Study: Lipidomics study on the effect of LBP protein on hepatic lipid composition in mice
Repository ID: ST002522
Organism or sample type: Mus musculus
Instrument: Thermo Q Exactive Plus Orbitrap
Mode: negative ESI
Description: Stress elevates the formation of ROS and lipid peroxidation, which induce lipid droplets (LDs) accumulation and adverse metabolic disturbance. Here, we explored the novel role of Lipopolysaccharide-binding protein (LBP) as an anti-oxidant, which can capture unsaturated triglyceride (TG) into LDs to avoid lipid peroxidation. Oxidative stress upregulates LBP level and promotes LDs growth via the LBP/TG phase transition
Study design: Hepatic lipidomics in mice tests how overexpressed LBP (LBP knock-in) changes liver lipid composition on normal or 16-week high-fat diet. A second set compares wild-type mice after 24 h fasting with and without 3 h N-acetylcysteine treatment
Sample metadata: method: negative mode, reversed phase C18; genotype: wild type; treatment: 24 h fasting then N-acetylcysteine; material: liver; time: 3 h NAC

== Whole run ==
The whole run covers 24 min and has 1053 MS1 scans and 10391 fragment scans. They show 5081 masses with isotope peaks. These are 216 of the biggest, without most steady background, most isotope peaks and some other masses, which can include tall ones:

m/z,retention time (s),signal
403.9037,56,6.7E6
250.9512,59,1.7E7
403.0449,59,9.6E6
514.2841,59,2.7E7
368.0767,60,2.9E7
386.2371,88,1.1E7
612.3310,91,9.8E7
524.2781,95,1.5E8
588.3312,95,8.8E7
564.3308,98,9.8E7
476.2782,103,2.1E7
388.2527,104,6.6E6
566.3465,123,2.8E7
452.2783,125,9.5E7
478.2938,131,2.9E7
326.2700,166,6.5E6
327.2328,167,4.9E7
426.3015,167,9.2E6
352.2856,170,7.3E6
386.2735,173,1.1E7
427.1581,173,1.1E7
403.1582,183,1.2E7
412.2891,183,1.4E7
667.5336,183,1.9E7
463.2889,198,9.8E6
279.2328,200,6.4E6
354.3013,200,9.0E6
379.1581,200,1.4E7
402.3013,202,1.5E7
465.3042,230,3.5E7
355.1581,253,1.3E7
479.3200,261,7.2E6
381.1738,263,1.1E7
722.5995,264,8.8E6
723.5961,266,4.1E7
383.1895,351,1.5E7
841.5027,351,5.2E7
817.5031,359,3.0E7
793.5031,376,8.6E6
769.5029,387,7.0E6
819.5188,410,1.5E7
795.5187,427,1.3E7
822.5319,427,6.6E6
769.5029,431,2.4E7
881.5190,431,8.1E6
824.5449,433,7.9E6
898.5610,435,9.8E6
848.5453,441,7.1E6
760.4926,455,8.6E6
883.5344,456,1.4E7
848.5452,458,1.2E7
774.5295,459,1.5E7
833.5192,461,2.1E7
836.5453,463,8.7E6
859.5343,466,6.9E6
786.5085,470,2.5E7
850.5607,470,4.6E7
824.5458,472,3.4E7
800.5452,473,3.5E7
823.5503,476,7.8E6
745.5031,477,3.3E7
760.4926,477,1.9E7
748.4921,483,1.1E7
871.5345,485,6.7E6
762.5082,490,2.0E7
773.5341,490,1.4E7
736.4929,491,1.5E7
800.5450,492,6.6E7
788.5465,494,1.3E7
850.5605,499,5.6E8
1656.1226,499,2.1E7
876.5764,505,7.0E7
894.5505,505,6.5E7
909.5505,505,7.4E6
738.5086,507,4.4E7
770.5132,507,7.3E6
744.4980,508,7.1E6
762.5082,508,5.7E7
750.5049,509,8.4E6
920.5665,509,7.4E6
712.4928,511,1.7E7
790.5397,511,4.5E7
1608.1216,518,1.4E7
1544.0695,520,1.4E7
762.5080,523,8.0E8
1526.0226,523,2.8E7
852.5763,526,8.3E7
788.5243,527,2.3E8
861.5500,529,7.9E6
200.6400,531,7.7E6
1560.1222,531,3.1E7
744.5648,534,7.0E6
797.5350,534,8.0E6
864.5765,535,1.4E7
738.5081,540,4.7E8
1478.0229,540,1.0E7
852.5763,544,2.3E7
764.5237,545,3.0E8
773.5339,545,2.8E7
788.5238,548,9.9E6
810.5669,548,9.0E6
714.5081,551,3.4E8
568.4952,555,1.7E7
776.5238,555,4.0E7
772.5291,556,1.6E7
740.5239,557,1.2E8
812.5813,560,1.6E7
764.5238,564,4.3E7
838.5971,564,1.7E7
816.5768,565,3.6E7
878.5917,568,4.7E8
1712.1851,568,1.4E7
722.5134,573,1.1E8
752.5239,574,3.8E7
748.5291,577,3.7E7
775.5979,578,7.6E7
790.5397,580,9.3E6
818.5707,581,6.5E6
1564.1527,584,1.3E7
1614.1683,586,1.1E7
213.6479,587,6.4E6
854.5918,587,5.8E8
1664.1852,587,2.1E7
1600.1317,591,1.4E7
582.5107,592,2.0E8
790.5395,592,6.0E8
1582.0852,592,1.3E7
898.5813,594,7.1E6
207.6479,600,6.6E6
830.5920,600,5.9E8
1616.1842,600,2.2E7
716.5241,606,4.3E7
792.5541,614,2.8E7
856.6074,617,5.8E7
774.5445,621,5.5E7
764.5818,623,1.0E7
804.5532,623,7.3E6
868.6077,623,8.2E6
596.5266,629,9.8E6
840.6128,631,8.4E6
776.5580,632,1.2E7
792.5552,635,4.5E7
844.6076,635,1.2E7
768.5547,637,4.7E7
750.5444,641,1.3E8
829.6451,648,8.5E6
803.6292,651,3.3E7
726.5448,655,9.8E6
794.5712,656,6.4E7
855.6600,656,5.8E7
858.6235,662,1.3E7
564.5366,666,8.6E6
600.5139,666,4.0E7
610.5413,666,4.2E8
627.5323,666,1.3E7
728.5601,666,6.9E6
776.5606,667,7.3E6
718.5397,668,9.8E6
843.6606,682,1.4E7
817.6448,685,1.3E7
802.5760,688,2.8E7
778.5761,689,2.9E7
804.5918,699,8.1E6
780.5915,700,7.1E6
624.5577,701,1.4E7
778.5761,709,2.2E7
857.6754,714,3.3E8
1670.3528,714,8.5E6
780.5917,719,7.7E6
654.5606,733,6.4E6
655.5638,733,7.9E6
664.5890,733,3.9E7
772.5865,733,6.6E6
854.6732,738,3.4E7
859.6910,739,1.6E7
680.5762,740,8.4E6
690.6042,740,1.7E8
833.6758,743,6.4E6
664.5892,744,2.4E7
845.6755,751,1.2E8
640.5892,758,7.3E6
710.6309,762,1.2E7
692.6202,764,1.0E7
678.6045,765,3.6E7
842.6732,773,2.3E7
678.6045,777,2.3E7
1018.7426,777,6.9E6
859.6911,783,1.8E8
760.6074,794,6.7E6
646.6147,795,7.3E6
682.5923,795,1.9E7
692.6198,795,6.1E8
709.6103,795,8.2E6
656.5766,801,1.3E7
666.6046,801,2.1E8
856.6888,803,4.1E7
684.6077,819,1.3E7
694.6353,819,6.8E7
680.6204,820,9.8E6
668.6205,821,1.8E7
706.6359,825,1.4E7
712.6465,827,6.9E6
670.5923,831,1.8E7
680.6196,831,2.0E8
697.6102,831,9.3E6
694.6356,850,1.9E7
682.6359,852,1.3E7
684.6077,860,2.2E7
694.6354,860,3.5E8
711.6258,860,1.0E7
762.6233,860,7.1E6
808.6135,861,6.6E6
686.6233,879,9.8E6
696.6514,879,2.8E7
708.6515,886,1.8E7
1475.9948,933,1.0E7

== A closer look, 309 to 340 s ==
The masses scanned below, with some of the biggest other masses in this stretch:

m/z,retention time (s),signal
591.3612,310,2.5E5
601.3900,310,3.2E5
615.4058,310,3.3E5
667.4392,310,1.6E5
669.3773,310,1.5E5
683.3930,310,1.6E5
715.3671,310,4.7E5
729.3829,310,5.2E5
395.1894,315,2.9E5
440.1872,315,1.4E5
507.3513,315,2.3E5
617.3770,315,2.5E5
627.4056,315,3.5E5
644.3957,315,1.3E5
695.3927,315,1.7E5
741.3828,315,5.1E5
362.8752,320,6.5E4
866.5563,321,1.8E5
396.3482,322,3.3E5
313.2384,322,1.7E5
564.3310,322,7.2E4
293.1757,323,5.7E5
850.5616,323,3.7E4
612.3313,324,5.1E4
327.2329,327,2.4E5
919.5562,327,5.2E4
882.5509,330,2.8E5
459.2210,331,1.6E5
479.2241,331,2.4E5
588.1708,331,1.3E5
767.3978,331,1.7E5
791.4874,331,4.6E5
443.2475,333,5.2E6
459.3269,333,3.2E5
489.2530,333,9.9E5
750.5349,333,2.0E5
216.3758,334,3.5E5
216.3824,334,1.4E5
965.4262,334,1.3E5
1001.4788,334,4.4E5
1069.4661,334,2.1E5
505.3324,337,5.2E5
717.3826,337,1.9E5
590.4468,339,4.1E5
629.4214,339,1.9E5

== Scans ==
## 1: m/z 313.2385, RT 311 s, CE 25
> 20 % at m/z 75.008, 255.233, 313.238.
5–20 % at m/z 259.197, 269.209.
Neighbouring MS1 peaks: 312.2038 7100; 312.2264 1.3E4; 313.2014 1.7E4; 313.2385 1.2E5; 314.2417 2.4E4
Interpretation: Likely formula C18H34O4 ([M-H]-, ion C18H33O4-).

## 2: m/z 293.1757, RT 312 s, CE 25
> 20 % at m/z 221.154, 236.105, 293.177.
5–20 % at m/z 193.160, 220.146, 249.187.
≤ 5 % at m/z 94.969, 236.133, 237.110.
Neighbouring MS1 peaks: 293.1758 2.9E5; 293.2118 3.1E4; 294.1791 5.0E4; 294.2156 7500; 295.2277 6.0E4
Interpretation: Assigned product ions: 249.187 C16H25O2-, 221.154 C14H21O2-, 193.160 C13H21O-. Ion formula C17H25O4-; adduct and structure open.

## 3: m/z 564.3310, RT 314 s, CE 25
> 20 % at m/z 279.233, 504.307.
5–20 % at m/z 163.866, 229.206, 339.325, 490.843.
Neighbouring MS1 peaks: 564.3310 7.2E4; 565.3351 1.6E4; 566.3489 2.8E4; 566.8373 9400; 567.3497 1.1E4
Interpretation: [M+HCOO]- of LPC 18:2, C26H50NO7P (rule-based lipid annotation). Double-bond position and branching are not determined.

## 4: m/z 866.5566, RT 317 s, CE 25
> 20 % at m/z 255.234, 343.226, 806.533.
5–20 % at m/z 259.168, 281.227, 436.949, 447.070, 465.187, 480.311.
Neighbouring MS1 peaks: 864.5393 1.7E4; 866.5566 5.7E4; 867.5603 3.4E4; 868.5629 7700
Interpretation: Fragments: 806.533 C45H77NO9P-, 480.311 C30H42NO4-, 343.226 C15H36O6P-, 255.234 C16H31O2-. [M+HCOO]- of PC 38:6;O, C46H80NO9P.

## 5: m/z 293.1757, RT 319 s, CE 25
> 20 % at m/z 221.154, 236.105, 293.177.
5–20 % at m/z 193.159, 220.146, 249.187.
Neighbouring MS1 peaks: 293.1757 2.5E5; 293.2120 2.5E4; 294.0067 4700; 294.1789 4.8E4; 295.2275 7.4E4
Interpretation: Assigned ions: 249.187 C16H25O2-, 221.154 C14H21O2-, 193.159 C13H21O-. Likely formula C17H26O4 ([M-H]-, ion C17H25O4-).
Chance of each structure for C17H26O4 [M-H]-: CC(C)(C)C1=CC(O)(CCC(=O)O)C=C(C(C)(C)C)C1=O: 0.37; CCOC(=O)C1=CC(O)(C(C)(C)C)C(=O)C(C(C)(C)C)=C1: 0.04; (3,5-ditert-butyl-4-hydroxyphenyl) 3-hydroxypropanoate, CC(C)(C)c1cc(OC(=O)CCO)cc(C(C)(C)C)c1O: 0.04; not listed: 0.55

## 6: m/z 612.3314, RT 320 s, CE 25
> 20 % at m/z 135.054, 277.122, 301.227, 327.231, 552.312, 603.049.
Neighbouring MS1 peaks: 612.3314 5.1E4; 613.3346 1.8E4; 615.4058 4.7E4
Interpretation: LPC 22:6, C30H50NO7P, [M+HCOO]-; lysophosphatidylcholine by its class-specific fragments.

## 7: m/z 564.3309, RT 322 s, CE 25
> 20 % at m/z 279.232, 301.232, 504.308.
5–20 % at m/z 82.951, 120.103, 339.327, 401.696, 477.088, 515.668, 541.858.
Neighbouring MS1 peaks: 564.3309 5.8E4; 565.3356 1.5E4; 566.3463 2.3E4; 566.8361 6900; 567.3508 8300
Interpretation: Fragments: 504.308 C25H47NO7P-, 279.232 C18H31O2-, 120.103 C5H14NO2-. Lipid: LPC 18:2 (C26H50NO7P, [M+HCOO]-). The chain is known only by its carbons and double bonds.

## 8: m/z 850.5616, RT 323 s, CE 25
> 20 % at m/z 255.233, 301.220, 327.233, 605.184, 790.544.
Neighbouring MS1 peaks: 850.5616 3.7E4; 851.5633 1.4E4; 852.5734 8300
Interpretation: Assigned ions: 327.233 C22H31O2-, 255.233 C16H31O2-. Likely formula C46H80NO8P ([M+HCOO]-, ion C47H81NO10P-).

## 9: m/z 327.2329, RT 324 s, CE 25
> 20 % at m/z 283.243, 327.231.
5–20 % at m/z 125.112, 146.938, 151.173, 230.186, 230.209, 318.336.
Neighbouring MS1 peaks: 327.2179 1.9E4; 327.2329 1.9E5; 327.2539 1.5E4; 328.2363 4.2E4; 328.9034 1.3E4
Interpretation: Ion formula C22H31O2-; adduct and structure open. May be an in-source fragment.

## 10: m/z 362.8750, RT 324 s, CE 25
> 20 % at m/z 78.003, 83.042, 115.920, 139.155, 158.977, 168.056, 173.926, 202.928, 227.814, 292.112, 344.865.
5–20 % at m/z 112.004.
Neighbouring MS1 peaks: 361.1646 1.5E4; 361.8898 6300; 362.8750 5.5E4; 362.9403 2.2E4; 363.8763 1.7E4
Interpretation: Likely inorganic or metal-containing ion. This scan alone may not settle the call.

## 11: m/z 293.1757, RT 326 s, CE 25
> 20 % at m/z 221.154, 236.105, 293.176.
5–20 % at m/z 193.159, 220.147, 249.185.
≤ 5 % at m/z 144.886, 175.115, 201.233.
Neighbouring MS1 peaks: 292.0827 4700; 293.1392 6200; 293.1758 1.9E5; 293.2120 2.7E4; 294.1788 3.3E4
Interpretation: Fragment formulas: 249.185 C16H25O2-, 221.154 C14H21O2-, 193.159 C13H21O-. Ion formula C17H25O4-; adduct and structure open.

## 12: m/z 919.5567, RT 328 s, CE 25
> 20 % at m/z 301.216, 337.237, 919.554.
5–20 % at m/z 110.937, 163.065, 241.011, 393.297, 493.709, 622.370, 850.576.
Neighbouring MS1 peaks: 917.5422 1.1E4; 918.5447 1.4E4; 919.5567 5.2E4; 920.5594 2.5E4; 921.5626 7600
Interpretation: Assigned product ions: 337.237 C20H33O4-, 301.216 C20H29O2-, 241.011 C6H10O8P-. A weak lead: PI 38:3;O2, C47H85O15P, [M-H]-.

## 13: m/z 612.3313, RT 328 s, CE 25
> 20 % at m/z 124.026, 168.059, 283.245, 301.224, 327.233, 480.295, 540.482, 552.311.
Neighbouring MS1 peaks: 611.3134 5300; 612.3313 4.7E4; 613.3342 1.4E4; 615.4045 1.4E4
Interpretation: Assigned ions: 327.233 C22H31O2-, 124.026 C2H6NO5-. lysophosphatidylcholine; LPC 22:6; C30H50NO7P; [M+HCOO]-. Double-bond position and branching are not determined.

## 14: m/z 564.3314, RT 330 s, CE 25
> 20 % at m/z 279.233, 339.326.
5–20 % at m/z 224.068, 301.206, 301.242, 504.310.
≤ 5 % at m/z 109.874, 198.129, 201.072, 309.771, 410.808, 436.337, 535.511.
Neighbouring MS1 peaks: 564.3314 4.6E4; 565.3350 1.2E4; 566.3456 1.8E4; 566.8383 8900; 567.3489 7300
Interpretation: Assigned product ions: 504.310 C25H47NO7P-, 279.233 C18H31O2-, 198.129 C14H16N-. LPC 18:2, C26H50NO7P, [M+HCOO]-; lysophosphatidylcholine by its class-specific fragments.

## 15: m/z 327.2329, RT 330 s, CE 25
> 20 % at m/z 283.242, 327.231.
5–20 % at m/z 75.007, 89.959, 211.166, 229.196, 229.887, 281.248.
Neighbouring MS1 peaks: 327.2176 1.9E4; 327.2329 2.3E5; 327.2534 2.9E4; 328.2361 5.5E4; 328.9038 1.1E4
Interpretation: Ion formula C22H31O2-; adduct and structure open. May be an in-source fragment.

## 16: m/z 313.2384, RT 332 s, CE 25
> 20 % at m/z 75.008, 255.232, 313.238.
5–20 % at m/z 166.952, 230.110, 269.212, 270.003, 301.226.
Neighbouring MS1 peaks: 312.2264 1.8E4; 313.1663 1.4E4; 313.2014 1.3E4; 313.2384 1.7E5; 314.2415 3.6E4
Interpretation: Fragment formulas: 269.212 C16H29O3-, 255.232 C16H31O2-. Likely formula C18H34O4 ([M-H]-, ion C18H33O4-).

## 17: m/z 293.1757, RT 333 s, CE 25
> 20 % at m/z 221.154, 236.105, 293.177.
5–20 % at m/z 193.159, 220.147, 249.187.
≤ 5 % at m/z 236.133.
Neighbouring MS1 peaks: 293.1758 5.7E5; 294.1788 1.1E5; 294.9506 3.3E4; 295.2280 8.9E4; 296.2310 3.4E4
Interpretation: Fragments: 221.154 C14H21O2-, 193.159 C13H21O-. Ion formula C17H25O4-; adduct and structure open.

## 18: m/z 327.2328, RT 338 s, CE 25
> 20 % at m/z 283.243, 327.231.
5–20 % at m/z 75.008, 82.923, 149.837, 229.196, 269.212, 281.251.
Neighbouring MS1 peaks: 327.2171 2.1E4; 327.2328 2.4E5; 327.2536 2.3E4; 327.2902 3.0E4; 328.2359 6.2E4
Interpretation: Fragments: 283.243 C21H31-, 229.196 C17H25-. Ion formula C22H31O2-; adduct and structure open. Class: Fatty Acyls. May be an in-source fragment.

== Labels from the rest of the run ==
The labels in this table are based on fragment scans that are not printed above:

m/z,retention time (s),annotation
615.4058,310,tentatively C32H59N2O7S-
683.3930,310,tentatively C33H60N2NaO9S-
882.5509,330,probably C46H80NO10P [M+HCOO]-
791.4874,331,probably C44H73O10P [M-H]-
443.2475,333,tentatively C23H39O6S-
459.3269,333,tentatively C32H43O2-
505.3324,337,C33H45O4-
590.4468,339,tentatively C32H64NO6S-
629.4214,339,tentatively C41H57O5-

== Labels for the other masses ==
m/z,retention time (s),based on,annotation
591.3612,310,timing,probably [M+Cl]- of the molecule that gives 615.4058 (tentatively C30H56N2O5S)
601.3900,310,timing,probably [M+HCOO]- of the molecule that gives 615.4058 (tentatively C30H56N2O5S)
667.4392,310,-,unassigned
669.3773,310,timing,probably [M+CF3COO]- of the molecule that gives 615.4058 (tentatively C30H56N2O5S)
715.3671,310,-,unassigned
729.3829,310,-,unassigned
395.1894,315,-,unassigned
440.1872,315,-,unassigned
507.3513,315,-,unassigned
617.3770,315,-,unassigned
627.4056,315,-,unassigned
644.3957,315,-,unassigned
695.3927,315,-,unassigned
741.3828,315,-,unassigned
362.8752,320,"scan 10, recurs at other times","probably an inorganic or metal-containing ion (perhaps background, or a peak's tail)"
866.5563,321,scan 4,"PC 38:6;O, C46H80NO9P [M+HCOO]-"
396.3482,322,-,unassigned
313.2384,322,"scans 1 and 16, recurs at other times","probably C18H34O4 [M-H]- (perhaps background, or a peak's tail)"
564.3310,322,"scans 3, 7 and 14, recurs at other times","LPC 18:2, C26H50NO7P [M+HCOO]- (perhaps background, or a peak's tail)"
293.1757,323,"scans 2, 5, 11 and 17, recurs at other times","probably C17H26O4 [M-H]- (perhaps background, or a peak's tail)"
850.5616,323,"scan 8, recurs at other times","probably C46H80NO8P [M+HCOO]- (perhaps background, or a peak's tail)"
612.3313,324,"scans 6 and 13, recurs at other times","LPC 22:6, C30H50NO7P [M+HCOO]- (perhaps background, or a peak's tail)"
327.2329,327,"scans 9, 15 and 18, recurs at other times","C22H31O2- (perhaps background, or a peak's tail)"
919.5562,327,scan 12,"tentatively PI 38:3;O2, C47H85O15P [M-H]-"
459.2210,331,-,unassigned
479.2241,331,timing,probably [M+Cl]- of the molecule that gives 443.2475 (tentatively C23H40O6S)
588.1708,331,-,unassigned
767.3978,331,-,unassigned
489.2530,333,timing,probably [M+HCOO]- of the molecule that gives 443.2475 (tentatively C23H40O6S)
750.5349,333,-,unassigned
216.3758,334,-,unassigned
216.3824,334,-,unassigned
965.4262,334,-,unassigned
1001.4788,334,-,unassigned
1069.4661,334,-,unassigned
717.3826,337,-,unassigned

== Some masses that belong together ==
- At 310 s, 4 masses probably come from one molecule, C30H56N2O5S: 615.4058 [M+CH3COO]-, 601.3900 [M+HCOO]-, 591.3612 [M+Cl]- and 669.3773 [M+CF3COO]-.
- At 333 s, 3 masses probably come from one molecule, C23H40O6S: 443.2475 [M-H]-, 489.2530 [M+HCOO]- and 479.2241 [M+Cl]-.